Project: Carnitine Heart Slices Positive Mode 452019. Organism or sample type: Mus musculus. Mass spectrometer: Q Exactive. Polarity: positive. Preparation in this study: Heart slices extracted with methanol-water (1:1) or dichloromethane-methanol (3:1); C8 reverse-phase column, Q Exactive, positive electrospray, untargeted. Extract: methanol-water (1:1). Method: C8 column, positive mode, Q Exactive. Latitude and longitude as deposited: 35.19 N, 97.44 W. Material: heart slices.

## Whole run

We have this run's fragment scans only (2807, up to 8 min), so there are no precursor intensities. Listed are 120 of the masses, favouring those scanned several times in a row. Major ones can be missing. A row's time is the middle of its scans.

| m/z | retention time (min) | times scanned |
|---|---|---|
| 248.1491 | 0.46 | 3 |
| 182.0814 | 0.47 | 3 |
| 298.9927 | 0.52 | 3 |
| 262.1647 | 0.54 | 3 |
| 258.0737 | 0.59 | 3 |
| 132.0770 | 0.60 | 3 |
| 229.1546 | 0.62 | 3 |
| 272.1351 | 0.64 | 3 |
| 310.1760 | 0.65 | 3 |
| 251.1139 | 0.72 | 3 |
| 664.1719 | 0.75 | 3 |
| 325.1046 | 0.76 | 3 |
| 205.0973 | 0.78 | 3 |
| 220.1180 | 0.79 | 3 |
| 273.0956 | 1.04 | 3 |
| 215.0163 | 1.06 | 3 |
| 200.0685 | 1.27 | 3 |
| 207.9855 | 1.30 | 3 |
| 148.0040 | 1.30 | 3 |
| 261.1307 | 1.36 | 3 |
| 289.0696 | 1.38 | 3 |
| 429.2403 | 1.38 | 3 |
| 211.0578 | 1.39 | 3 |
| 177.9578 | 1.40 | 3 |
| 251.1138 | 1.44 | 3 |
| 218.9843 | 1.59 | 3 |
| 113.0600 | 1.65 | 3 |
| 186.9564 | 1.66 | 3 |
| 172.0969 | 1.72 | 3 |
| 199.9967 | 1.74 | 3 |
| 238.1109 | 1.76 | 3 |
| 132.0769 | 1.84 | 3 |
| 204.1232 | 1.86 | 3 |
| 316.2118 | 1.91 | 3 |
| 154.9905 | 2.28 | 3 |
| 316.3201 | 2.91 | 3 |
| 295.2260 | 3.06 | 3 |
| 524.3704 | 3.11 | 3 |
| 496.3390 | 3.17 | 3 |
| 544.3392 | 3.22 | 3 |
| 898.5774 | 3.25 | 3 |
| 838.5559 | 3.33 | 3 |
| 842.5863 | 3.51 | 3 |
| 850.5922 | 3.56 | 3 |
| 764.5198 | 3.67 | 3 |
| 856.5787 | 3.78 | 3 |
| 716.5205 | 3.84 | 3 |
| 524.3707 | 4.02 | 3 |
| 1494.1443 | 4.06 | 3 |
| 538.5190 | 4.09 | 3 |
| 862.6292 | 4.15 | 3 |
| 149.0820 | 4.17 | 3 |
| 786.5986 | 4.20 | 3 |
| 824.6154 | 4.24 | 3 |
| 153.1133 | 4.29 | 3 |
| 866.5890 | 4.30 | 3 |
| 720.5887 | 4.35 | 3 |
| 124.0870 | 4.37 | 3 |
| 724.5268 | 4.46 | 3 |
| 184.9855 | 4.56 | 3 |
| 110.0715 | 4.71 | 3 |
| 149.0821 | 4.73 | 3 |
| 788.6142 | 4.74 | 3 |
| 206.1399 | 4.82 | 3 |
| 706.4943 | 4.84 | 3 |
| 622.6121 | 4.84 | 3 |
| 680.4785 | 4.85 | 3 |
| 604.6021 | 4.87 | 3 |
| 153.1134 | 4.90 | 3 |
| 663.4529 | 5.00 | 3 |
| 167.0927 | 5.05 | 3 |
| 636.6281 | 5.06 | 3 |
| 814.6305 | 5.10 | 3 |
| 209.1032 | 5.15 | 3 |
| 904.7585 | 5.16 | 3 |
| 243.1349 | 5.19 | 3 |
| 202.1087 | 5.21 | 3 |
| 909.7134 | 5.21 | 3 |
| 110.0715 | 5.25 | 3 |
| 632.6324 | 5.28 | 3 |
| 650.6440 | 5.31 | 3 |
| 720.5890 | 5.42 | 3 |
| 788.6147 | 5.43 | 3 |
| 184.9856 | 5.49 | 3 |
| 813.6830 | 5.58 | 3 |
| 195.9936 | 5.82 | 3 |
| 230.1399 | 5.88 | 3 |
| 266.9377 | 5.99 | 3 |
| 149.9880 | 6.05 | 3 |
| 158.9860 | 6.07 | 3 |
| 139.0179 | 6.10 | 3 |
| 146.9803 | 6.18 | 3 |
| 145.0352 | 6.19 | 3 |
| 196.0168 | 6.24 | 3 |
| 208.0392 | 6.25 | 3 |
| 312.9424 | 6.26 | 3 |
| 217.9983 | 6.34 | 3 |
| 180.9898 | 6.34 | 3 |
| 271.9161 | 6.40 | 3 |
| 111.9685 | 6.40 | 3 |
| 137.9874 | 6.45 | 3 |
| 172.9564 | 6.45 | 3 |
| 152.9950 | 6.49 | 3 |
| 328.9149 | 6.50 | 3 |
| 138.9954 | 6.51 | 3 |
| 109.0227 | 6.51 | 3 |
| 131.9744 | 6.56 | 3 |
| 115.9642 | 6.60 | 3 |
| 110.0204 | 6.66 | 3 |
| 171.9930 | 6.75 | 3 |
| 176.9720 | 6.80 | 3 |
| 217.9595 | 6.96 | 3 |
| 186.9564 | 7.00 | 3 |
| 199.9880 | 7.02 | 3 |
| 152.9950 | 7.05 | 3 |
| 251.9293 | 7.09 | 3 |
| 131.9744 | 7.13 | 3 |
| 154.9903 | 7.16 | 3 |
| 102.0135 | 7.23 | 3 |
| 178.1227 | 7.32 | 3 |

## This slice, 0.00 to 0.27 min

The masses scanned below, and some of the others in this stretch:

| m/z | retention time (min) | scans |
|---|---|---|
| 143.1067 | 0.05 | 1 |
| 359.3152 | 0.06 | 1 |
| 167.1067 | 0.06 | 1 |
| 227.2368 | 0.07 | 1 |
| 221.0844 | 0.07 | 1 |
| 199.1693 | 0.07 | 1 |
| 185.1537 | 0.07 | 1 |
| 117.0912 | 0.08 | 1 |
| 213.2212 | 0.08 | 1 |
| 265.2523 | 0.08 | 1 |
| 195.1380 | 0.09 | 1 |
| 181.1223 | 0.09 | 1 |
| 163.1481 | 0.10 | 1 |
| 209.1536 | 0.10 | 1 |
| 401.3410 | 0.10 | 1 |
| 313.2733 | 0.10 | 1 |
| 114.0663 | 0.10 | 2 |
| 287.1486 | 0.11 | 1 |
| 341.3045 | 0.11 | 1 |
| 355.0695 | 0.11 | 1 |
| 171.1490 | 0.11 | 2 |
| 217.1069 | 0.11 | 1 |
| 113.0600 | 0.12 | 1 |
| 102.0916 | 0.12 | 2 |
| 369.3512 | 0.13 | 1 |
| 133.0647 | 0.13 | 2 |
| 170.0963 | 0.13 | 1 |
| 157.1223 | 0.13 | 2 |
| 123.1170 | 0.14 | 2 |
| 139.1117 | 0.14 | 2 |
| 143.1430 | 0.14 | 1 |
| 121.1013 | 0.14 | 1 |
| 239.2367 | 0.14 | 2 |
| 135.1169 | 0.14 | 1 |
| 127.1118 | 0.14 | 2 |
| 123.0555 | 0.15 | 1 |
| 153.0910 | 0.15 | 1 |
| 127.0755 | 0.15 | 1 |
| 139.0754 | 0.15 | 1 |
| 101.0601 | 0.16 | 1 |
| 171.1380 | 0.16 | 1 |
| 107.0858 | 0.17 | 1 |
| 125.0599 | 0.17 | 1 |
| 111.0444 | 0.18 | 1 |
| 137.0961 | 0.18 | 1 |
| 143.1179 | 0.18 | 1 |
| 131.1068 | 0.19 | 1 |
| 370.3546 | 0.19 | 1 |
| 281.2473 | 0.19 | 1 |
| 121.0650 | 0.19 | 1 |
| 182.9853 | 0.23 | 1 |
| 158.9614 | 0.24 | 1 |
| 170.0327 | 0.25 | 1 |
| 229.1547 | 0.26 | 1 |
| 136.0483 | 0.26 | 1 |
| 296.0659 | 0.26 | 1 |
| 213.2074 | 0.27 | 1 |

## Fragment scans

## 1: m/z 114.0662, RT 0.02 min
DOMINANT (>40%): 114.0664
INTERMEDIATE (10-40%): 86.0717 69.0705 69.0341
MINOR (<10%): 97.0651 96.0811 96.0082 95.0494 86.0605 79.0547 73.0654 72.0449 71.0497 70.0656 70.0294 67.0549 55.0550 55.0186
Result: C4H8N3O+; most likely C4H7N3O as [M+H]+. No structure assigned.

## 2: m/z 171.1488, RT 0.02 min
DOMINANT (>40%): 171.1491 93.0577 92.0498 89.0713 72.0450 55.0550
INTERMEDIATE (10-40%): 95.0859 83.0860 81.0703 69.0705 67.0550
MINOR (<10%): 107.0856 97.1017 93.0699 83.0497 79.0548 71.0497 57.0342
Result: C9H19N2O+; most likely C9H18N2O as [M+H]+. No structure assigned. Confidence 0.81.
Ranked candidates for C9H18N2O [M+H]+:
3-Cyclohexyl-1,1-dimethylurea, CN(C)C(=O)NC1CCCCC1, p=0.16
not listed, p=0.84
Assigned peaks:
m/z 171.1491 C9H19N2O+ precursor
m/z 107.0856 C8H11+
m/z 97.1017 C7H13+ (loss of C2H6N2O)
m/z 95.0859 C7H11+ (loss of C2H8N2O)
m/z 93.0699 C7H9+
m/z 93.0577 C6H7N+•
m/z 92.0498 C6H6N+
m/z 89.0713 C3H9N2O+ (loss of C6H10)
m/z 83.0860 C6H11+ (loss of C3H8N2O)
m/z 83.0497 C5H7O+ (loss of C4H12N2)
m/z 81.0703 C6H9+ (loss of C3H10N2O)
m/z 79.0548 C6H7+
m/z 72.0450 C3H6NO+ (loss of C6H13N)
m/z 71.0497 C4H7O+
m/z 69.0705 C5H9+
m/z 67.0550 C5H7+
m/z 57.0342 C3H5O+
m/z 55.0550 C4H7+

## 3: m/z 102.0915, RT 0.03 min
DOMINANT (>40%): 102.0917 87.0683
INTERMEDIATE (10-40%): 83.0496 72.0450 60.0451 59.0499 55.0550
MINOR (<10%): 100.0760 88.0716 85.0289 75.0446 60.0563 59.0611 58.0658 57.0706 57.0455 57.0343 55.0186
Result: Best ion formula, uncertain: C5H12NO+. Confidence 0.80.
Assigned peaks:
m/z 102.0917 C5H12NO+ precursor
m/z 72.0450 C3H6NO+ (loss of C2H6)
m/z 60.0451 C2H6NO+ (loss of C3H6)
m/z 59.0499 C3H7O+ (loss of C2H5N)
m/z 58.0658 C3H8N+ (loss of C2H4O)
m/z 57.0706 C4H9+ (loss of CH3NO)
m/z 57.0343 C3H5O+ (loss of C2H7N)
m/z 55.0550 C4H7+ (loss of CH5NO)

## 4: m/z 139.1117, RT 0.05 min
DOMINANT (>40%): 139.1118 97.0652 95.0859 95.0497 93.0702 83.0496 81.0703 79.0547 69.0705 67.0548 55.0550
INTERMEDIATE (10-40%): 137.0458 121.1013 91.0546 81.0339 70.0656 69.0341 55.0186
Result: Precursor loses H2O to 121.1013, C3H6 to 97.0652, C2H6O to 93.0702, C4H8 to 83.0496. Small ions: 121.1013 C9H13+, 97.0652 C6H9O+, 95.0859 C7H11+, 95.0497 C6H7O+, 93.0702 C7H9+, 83.0496 C5H7O+, 81.0703 C6H9+, 81.0339 C5H5O+, 79.0547 C6H7+, 70.0656 C4H8N+, 69.0705 C5H9+, 69.0341 C4H5O+, 67.0548 C5H7+, 55.0550 C4H7+, 55.0186 C3H3O+. Often a marker: 70.0656 (proline immonium); isomers are possible. No formula scored well. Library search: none.

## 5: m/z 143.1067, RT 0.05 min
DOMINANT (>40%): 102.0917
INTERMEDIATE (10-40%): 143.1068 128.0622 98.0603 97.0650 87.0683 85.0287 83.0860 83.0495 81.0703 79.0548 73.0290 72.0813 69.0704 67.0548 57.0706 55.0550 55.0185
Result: C8H15O2+; most likely C8H14O2 as [M+H]+. No structure assigned. Confidence 0.93.
Assigned peaks:
m/z 143.1068 C8H15O2+ precursor
m/z 97.0650 C6H9O+ (loss of C2H6O)
m/z 85.0287 C4H5O2+ (loss of C4H10)
m/z 83.0860 C6H11+ (loss of C2H4O2)
m/z 83.0495 C5H7O+ (loss of C3H8O)
m/z 81.0703 C6H9+ (loss of C2H6O2)
m/z 79.0548 C6H7+
m/z 73.0290 C3H5O2+ (loss of C5H10)
m/z 69.0704 C5H9+ (loss of C3H6O2)
m/z 67.0548 C5H7+ (loss of C3H8O2)
m/z 57.0706 C4H9+ (loss of C4H6O2)
m/z 55.0550 C4H7+ (loss of C4H8O2)
m/z 55.0185 C3H3O+ (loss of C5H12O)

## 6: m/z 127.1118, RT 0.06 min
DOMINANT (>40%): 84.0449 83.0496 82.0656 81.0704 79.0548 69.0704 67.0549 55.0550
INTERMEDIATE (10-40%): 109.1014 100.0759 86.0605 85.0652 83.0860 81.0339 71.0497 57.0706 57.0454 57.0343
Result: Precursor loses H2O to 109.1014, C3H6 to 85.0652, C2H6O to 81.0704, C4H8 to 71.0497. Small ions: 109.1014 C8H13+, 85.0652 C5H9O+, 83.0860 C6H11+, 83.0496 C5H7O+, 82.0656 C5H8N+, 81.0704 C6H9+, 71.0497 C4H7O+, 69.0704 C5H9+, 67.0549 C5H7+, 57.0706 C4H9+, 57.0454 C2H5N2+, 57.0343 C3H5O+, 55.0550 C4H7+. No formula scored well. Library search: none.

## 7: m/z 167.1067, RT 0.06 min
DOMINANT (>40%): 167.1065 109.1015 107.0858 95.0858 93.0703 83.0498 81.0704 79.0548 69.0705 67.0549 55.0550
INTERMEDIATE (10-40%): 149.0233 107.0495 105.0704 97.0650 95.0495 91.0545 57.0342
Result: Precursor loses C2H4O2 to 107.0858. Small ions: 109.1015 C8H13+, 107.0858 C8H11+, 107.0495 C7H7O+, 105.0704 C8H9+, 95.0858 C7H11+, 95.0495 C6H7O+, 93.0703 C7H9+, 91.0545 C7H7+, 83.0498 C5H7O+, 81.0704 C6H9+, 79.0548 C6H7+, 69.0705 C5H9+, 67.0549 C5H7+, 57.0342 C3H5O+, 55.0550 C4H7+. Often a marker: 91.0545 (benzyl or tropylium); isomers are possible. No formula scored well. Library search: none.

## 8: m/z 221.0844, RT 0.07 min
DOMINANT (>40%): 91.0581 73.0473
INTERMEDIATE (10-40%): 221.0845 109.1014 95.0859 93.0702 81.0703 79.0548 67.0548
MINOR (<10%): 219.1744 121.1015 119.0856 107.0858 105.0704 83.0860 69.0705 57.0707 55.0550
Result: Small ions: 119.0856 C9H11+, 109.1014 C8H13+, 107.0858 C8H11+, 105.0704 C8H9+, 95.0859 C7H11+, 93.0702 C7H9+, 83.0860 C6H11+, 81.0703 C6H9+, 79.0548 C6H7+, 69.0705 C5H9+, 67.0548 C5H7+, 57.0707 C4H9+, 55.0550 C4H7+. No formula scored well. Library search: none.

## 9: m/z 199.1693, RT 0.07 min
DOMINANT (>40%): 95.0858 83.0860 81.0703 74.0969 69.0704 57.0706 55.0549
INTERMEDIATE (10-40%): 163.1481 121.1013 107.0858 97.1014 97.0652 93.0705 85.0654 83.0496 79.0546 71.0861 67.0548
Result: C12H23O2+; most likely C12H22O2 as [M+H]+. No structure assigned. Confidence 0.70.
Assigned peaks:
m/z 163.1481 C12H19+ (loss of 2 H2O)
m/z 121.1013 C9H13+
m/z 107.0858 C8H11+
m/z 97.1014 C7H13+
m/z 97.0652 C6H9O+
m/z 95.0858 C7H11+
m/z 93.0705 C7H9+
m/z 85.0654 C5H9O+
m/z 83.0860 C6H11+
m/z 83.0496 C5H7O+
m/z 81.0703 C6H9+
m/z 79.0546 C6H7+
m/z 71.0861 C5H11+
m/z 69.0704 C5H9+
m/z 67.0548 C5H7+
m/z 57.0706 C4H9+
m/z 55.0549 C4H7+

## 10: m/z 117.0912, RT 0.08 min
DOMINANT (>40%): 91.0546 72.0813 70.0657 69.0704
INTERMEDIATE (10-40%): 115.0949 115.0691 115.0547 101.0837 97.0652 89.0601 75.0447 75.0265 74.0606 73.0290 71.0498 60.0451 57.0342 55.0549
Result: Precursor loses C2H4 to 89.0601, C3H6 to 75.0447, C2H6O to 71.0498. Small ions: 89.0601 C4H9O2+, 75.0447 C3H7O2+, 74.0606 C3H8NO+, 73.0290 C3H5O2+, 72.0813 C4H10N+, 71.0498 C4H7O+, 70.0657 C4H8N+, 69.0704 C5H9+, 60.0451 C2H6NO+, 57.0342 C3H5O+, 55.0549 C4H7+. Often a marker: 89.0601 (polyethylene glycol unit), 70.0657 (proline immonium); isomers are possible. No formula scored well. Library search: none.

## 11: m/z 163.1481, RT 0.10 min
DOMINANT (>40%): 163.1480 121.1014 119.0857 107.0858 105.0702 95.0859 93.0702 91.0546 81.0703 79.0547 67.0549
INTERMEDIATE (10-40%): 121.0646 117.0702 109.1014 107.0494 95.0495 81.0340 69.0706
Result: Comes out with scan 9, and the two masses fit one molecule, C12H22O2, as [M+H]+ there and [M+H-2H2O]+ here. Without that clue: Precursor loses C3H6 to 121.1014, C4H8 to 107.0858, C5H8 to 95.0859. Tentative formulas, best first: C12H19+, score 0.78. If C12H19+: assigned product ions: 121.1014 C9H13+, 119.0857 C9H11+, 109.1014 C8H13+, 107.0858 C8H11+, 105.0702 C8H9+, 95.0859 C7H11+, 93.0702 C7H9+, 91.0546 C7H7+, 81.0703 C6H9+, 79.0547 C6H7+, 69.0706 C5H9+, 67.0549 C5H7+. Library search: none.

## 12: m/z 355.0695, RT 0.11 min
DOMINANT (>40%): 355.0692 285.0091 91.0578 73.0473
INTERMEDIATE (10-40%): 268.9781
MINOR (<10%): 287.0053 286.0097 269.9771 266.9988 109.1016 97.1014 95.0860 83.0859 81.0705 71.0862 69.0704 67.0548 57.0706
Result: Likely siloxane background ion. Confidence 0.95.

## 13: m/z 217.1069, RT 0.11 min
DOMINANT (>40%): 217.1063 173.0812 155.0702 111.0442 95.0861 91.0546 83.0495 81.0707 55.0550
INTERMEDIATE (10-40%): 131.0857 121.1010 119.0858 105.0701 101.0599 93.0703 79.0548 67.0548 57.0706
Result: Tentatively Lactone G (AA-DEG), O=C1CCCCC(=O)OCCOCCO1 or a related isomer (C10H16O5, [M+H]+). This scan alone may not settle the call. Confidence 0.60.
Ranked candidates:
Lactone G (AA-DEG), O=C1CCCCC(=O)OCCOCCO1 as [M+H]+, p=0.25
bis(2-hydroxyethyl) hexanedioate, O=C(CCCCC(=O)OCCO)OCCO as [M+H-H2O]+, p=0.11
not listed, p=0.64
Assigned peaks:
m/z 217.1063 C10H17O5+ precursor
m/z 173.0812 C8H13O4+ (loss of C2H4O)
m/z 155.0702 C8H11O3+ (loss of C2H6O2)
m/z 121.1010 C9H13+ (loss of CH4O5)
m/z 119.0858 C9H11+
m/z 111.0442 C6H7O2+
m/z 105.0701 C8H9+
m/z 101.0599 C5H9O2+
m/z 95.0861 C7H11+
m/z 93.0703 C7H9+
m/z 91.0546 C7H7+
m/z 83.0495 C5H7O+
m/z 81.0707 C6H9+
m/z 79.0548 C6H7+
m/z 67.0548 C5H7+
m/z 57.0706 C4H9+
m/z 55.0550 C4H7+

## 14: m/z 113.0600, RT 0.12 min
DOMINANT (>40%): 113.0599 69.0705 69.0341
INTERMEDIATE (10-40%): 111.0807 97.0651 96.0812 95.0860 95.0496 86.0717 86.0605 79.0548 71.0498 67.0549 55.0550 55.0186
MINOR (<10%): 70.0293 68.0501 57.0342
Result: Best ion formula, uncertain: C6H9O2+. Possibly formed in the source. Confidence 0.89.
Assigned peaks:
m/z 113.0599 C6H9O2+ precursor
m/z 95.0496 C6H7O+ (loss of H2O)
m/z 71.0498 C4H7O+ (loss of C2H2O)
m/z 69.0705 C5H9+ (loss of CO2)
m/z 69.0341 C4H5O+ (loss of C2H4O)
m/z 67.0549 C5H7+ (loss of CH2O2)
m/z 57.0342 C3H5O+ (loss of C3H4O)
m/z 55.0550 C4H7+ (loss of C2H2O2)
m/z 55.0186 C3H3O+ (loss of C3H6O)

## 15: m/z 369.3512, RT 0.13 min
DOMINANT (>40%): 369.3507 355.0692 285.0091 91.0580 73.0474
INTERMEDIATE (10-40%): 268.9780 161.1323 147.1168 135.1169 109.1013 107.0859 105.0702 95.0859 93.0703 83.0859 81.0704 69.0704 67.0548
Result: The ion is C27H45+. Some main peaks are unassigned, so the spectrum may be mixed.

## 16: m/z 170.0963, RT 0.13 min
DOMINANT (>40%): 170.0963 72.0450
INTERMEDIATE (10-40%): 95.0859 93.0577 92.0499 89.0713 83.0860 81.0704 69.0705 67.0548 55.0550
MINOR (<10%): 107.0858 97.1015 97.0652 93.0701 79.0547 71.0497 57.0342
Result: The ion is C12H12N+.

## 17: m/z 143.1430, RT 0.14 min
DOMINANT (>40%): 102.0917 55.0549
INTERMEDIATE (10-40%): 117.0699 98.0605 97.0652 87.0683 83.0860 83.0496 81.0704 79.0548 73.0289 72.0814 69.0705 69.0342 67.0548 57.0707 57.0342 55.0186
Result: Small ions: 83.0860 C6H11+, 72.0814 C4H10N+, 69.0705 C5H9+, 57.0707 C4H9+, 57.0342 C3H5O+, 55.0549 C4H7+. No formula scored well. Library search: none.

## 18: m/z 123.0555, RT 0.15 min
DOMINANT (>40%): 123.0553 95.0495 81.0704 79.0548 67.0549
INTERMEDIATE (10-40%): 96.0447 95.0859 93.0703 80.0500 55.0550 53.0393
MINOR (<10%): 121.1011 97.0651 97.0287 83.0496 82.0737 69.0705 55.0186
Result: The ion is C6H7N2O+.

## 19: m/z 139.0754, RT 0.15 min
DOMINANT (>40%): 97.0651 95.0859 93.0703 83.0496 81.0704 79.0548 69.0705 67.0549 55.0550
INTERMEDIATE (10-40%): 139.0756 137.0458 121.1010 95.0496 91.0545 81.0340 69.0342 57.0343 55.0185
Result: Precursor loses C2H2O to 97.0651, CO2 to 95.0859, CH2O2 to 93.0703, C2H4O2 to 79.0548. Small ions: 97.0651 C6H9O+, 95.0859 C7H11+, 95.0496 C6H7O+, 93.0703 C7H9+, 91.0545 C7H7+, 83.0496 C5H7O+, 81.0704 C6H9+, 81.0340 C5H5O+, 79.0548 C6H7+, 69.0705 C5H9+, 69.0342 C4H5O+, 67.0549 C5H7+, 57.0343 C3H5O+, 55.0550 C4H7+, 55.0185 C3H3O+. Often a marker: 91.0545 (benzyl or tropylium); isomers are possible. No formula scored well. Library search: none.

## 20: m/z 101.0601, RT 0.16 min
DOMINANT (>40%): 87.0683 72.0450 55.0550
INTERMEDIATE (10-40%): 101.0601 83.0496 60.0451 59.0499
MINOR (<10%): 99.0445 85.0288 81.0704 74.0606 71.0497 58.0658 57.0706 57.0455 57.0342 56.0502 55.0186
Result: The ion is C5H9O2+. This scan alone may not settle the call.

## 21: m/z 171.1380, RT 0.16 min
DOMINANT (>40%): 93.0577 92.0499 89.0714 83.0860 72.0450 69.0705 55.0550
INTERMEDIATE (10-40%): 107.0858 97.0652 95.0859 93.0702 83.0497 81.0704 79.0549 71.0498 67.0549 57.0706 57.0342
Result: C10H19O2+; most likely C10H18O2 as [M+H]+. No structure assigned. Confidence 0.90.
Assigned peaks:
m/z 107.0858 C8H11+
m/z 97.0652 C6H9O+ (loss of C4H10O)
m/z 95.0859 C7H11+ (loss of C3H8O2)
m/z 93.0702 C7H9+
m/z 83.0860 C6H11+ (loss of C4H8O2)
m/z 83.0497 C5H7O+ (loss of C5H12O)
m/z 81.0704 C6H9+ (loss of C4H10O2)
m/z 79.0549 C6H7+
m/z 71.0498 C4H7O+
m/z 69.0705 C5H9+
m/z 67.0549 C5H7+
m/z 57.0706 C4H9+
m/z 57.0342 C3H5O+
m/z 55.0550 C4H7+

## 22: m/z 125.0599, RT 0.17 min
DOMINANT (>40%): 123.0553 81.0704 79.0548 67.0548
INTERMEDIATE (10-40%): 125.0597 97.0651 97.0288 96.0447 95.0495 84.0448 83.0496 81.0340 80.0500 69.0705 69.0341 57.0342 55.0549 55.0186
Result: C7H9O2+; most likely C7H8O2 as [M+H]+. No structure assigned. Confidence 0.76.
Ranked candidates for C7H8O2 [M+H]+:
Gastrodigenin, OCc1ccc(O)cc1, p=0.08
Methylhydroquinone, Cc1cc(O)ccc1O, p=0.07
3-hydroxybenzyl alcohol, OCc1cccc(O)c1, p=0.04
Salicyl alcohol, OCc1ccccc1O, p=0.03
not listed, p=0.78
Assigned peaks:
m/z 125.0597 C7H9O2+ precursor
m/z 97.0651 C6H9O+ (loss of CO)
m/z 97.0288 C5H5O2+ (loss of C2H4)
m/z 95.0495 C6H7O+ (loss of CH2O)
m/z 83.0496 C5H7O+ (loss of C2H2O)
m/z 81.0704 C6H9+ (loss of CO2)
m/z 81.0340 C5H5O+ (loss of C2H4O)
m/z 79.0548 C6H7+ (loss of CH2O2)
m/z 69.0705 C5H9+ (loss of C2O2)
m/z 69.0341 C4H5O+ (loss of C3H4O)
m/z 67.0548 C5H7+ (loss of C2H2O2)
m/z 57.0342 C3H5O+ (loss of C4H4O)
m/z 55.0549 C4H7+ (loss of C3H2O2)
m/z 55.0186 C3H3O+ (loss of C4H6O)

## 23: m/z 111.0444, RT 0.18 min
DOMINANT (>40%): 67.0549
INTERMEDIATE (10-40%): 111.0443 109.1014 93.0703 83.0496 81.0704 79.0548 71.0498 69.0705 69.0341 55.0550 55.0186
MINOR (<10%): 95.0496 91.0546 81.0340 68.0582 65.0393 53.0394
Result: C6H7O2+; most likely C6H6O2 as [M+H]+. No structure assigned. Confidence 0.85.
Ranked candidates for C6H6O2 [M+H]+:
Hydroquinone, Oc1ccc(O)cc1, p=0.16
Catechol, Oc1ccccc1O, p=0.05
Resorcinol, Oc1cccc(O)c1, p=0.04
not listed, p=0.75
Assigned peaks:
m/z 111.0443 C6H7O2+ precursor
m/z 83.0496 C5H7O+ (loss of CO)
m/z 81.0340 C5H5O+ (loss of CH2O)
m/z 69.0341 C4H5O+ (loss of C2H2O)
m/z 67.0549 C5H7+ (loss of CO2)
m/z 65.0393 C5H5+ (loss of CH2O2)
m/z 55.0550 C4H7+ (loss of C2O2)
m/z 55.0186 C3H3O+ (loss of C3H4O)
m/z 53.0394 C4H5+ (loss of C2H2O2)

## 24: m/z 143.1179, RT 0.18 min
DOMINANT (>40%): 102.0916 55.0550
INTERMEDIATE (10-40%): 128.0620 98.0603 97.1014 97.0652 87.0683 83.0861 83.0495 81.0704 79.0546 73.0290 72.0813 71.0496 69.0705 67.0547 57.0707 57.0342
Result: Best ion formula, uncertain: C7H15N2O+. Confidence 0.90.
Assigned peaks:
m/z 102.0916 C5H12NO+ (loss of C2H3N)
m/z 98.0603 C5H8NO+ (loss of C2H7N)
m/z 97.0652 C6H9O+ (loss of CH6N2)
m/z 83.0861 C6H11+ (loss of CH4N2O)
m/z 83.0495 C5H7O+ (loss of C2H8N2)
m/z 81.0704 C6H9+ (loss of CH6N2O)
m/z 79.0546 C6H7+
m/z 72.0813 C4H10N+ (loss of C3H5NO)
m/z 71.0496 C4H7O+ (loss of C3H8N2)
m/z 69.0705 C5H9+ (loss of C2H6N2O)
m/z 67.0547 C5H7+ (loss of C2H8N2O)
m/z 57.0707 C4H9+ (loss of C3H6N2O)
m/z 57.0342 C3H5O+ (loss of C4H10N2)
m/z 55.0550 C4H7+ (loss of C3H8N2O)

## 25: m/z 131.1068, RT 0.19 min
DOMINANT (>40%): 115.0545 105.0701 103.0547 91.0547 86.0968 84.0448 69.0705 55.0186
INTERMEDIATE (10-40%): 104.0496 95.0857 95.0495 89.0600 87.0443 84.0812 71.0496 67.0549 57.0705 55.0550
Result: Precursor loses 2 H2O to 95.0857, C3H6 to 89.0600. Small ions: 89.0600 C4H9O2+, 87.0443 C4H7O2+, 86.0968 C5H12N+, 84.0812 C5H10N+, 71.0496 C4H7O+, 69.0705 C5H9+, 57.0705 C4H9+, 55.0550 C4H7+. Often a marker: 89.0600 (polyethylene glycol unit), 86.0968 (leucine or isoleucine immonium), 84.0812 (lysine or pipecolate immonium); isomers are possible. No formula scored well. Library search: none.

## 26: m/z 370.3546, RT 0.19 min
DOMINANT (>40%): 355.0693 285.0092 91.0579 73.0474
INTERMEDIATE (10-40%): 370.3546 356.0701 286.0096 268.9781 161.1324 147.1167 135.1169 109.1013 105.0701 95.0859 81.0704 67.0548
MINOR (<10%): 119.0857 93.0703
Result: Likely siloxane background ion. Confidence 0.95.

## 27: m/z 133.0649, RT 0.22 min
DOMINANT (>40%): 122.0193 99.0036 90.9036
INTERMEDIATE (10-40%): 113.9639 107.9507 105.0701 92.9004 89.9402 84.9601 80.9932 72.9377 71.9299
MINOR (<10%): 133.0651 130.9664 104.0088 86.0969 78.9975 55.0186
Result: The ion is C9H9O+. This scan alone may not settle the call. Some main peaks are unassigned, so the spectrum may be mixed.

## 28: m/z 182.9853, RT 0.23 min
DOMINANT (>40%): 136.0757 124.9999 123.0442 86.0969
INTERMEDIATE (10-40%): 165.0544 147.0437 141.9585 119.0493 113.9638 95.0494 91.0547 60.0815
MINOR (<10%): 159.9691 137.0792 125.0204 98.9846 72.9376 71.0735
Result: Reads as iron adduct ion (FeC5H7N2O2+). This scan alone may not settle the call. Confidence 0.91.

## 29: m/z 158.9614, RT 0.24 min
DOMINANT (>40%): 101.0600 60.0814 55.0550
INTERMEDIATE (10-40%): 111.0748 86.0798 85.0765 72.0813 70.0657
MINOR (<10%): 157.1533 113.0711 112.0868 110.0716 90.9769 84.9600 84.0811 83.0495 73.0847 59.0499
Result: Likely salt cluster ion. This scan alone may not settle the call. Confidence 0.78.

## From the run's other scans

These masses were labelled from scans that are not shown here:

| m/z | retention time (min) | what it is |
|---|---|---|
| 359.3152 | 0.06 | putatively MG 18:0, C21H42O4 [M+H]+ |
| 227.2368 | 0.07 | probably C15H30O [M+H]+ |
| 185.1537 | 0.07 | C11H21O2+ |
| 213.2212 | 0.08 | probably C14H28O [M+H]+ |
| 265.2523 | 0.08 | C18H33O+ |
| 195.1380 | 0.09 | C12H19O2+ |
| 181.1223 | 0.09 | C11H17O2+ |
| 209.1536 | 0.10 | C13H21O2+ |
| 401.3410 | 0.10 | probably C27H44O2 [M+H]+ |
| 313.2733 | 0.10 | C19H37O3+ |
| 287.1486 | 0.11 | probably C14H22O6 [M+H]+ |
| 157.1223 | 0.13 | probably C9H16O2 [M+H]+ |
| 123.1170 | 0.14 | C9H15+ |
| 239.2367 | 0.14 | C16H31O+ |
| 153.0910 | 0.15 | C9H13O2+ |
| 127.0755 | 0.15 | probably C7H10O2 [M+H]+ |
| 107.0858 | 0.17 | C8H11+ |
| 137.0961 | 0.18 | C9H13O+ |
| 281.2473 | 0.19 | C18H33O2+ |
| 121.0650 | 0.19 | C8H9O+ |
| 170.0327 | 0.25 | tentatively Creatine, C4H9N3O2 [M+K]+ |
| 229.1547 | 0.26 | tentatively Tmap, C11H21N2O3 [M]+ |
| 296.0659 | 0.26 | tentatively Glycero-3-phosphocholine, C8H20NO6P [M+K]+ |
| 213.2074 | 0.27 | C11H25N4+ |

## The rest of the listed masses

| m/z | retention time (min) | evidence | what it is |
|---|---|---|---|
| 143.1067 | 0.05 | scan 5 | probably C8H14O2 [M+H]+ |
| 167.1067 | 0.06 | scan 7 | unassigned |
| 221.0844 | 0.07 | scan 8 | unassigned |
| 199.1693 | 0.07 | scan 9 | probably C12H22O2 [M+H]+ |
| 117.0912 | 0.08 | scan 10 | unassigned |
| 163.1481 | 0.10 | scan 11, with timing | probably [M+H-2H2O]+ of the molecule that gives 199.1693 (C12H22O2) |
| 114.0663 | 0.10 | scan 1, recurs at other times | probably C4H7N3O [M+H]+ (perhaps background, or a peak's tail) |
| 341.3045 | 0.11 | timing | probably [M+H-H2O]+ of the molecule that gives 359.3152 (putatively MG 18:0) |
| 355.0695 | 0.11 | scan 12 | probably a siloxane background ion |
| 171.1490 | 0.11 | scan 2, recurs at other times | probably C9H18N2O [M+H]+ (perhaps background, or a peak's tail) |
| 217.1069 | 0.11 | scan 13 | tentatively Lactone G (AA-DEG) or an isomer, C10H16O5 [M+H]+, usually a lab contaminant |
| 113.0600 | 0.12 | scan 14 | tentatively C6H9O2+ |
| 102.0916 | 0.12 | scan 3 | tentatively C5H12NO+ |
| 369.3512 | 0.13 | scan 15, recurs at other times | probably C27H45+ (the spectrum may be mixed) (perhaps background, or a peak's tail) |
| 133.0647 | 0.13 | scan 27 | probably C9H9O+ (the spectrum may be mixed) |
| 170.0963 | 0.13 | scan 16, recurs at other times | probably C12H12N+ (perhaps background, or a peak's tail) |
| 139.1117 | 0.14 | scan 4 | unassigned |
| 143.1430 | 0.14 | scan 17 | unassigned |
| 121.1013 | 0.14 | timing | probably [M+H-2H2O]+ of the molecule that gives 157.1223 (C9H16O2) |
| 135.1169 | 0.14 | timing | probably [M+H-2H2O]+ of the molecule that gives 171.1380 (C10H18O2) |
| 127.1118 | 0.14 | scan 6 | unassigned |
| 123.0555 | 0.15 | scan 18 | probably C6H7N2O+ |
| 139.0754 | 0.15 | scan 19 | unassigned |
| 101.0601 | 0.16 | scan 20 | probably C5H9O2+ |
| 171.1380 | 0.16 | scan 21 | probably C10H18O2 [M+H]+ |
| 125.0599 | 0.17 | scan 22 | probably C7H8O2 [M+H]+ |
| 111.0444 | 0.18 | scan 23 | probably C6H6O2 [M+H]+ |
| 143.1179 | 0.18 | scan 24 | tentatively C7H15N2O+ |
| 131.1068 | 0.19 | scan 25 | unassigned |
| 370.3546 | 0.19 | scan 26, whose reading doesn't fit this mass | unassigned |
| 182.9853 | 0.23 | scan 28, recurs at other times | probably an iron adduct ion (perhaps background, or a peak's tail) |
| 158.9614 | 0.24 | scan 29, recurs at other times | probably a salt cluster ion (perhaps background, or a peak's tail) |
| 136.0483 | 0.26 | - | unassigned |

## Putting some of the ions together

- At 0.06 min, 2 masses probably come from one molecule, putatively MG 18:0 (C21H42O4): 359.3152 [M+H]+ and 341.3045 [M+H-H2O]+.
- At 0.07 min, 2 masses probably come from one molecule, C12H22O2: 199.1693 [M+H]+ and 163.1481 [M+H-2H2O]+.
- At 0.13 min, 2 masses probably come from one molecule, C9H16O2: 157.1223 [M+H]+ and 121.1013 [M+H-2H2O]+.
- At 0.16 min, 2 masses probably come from one molecule, C10H18O2: 171.1380 [M+H]+ and 135.1169 [M+H-2H2O]+.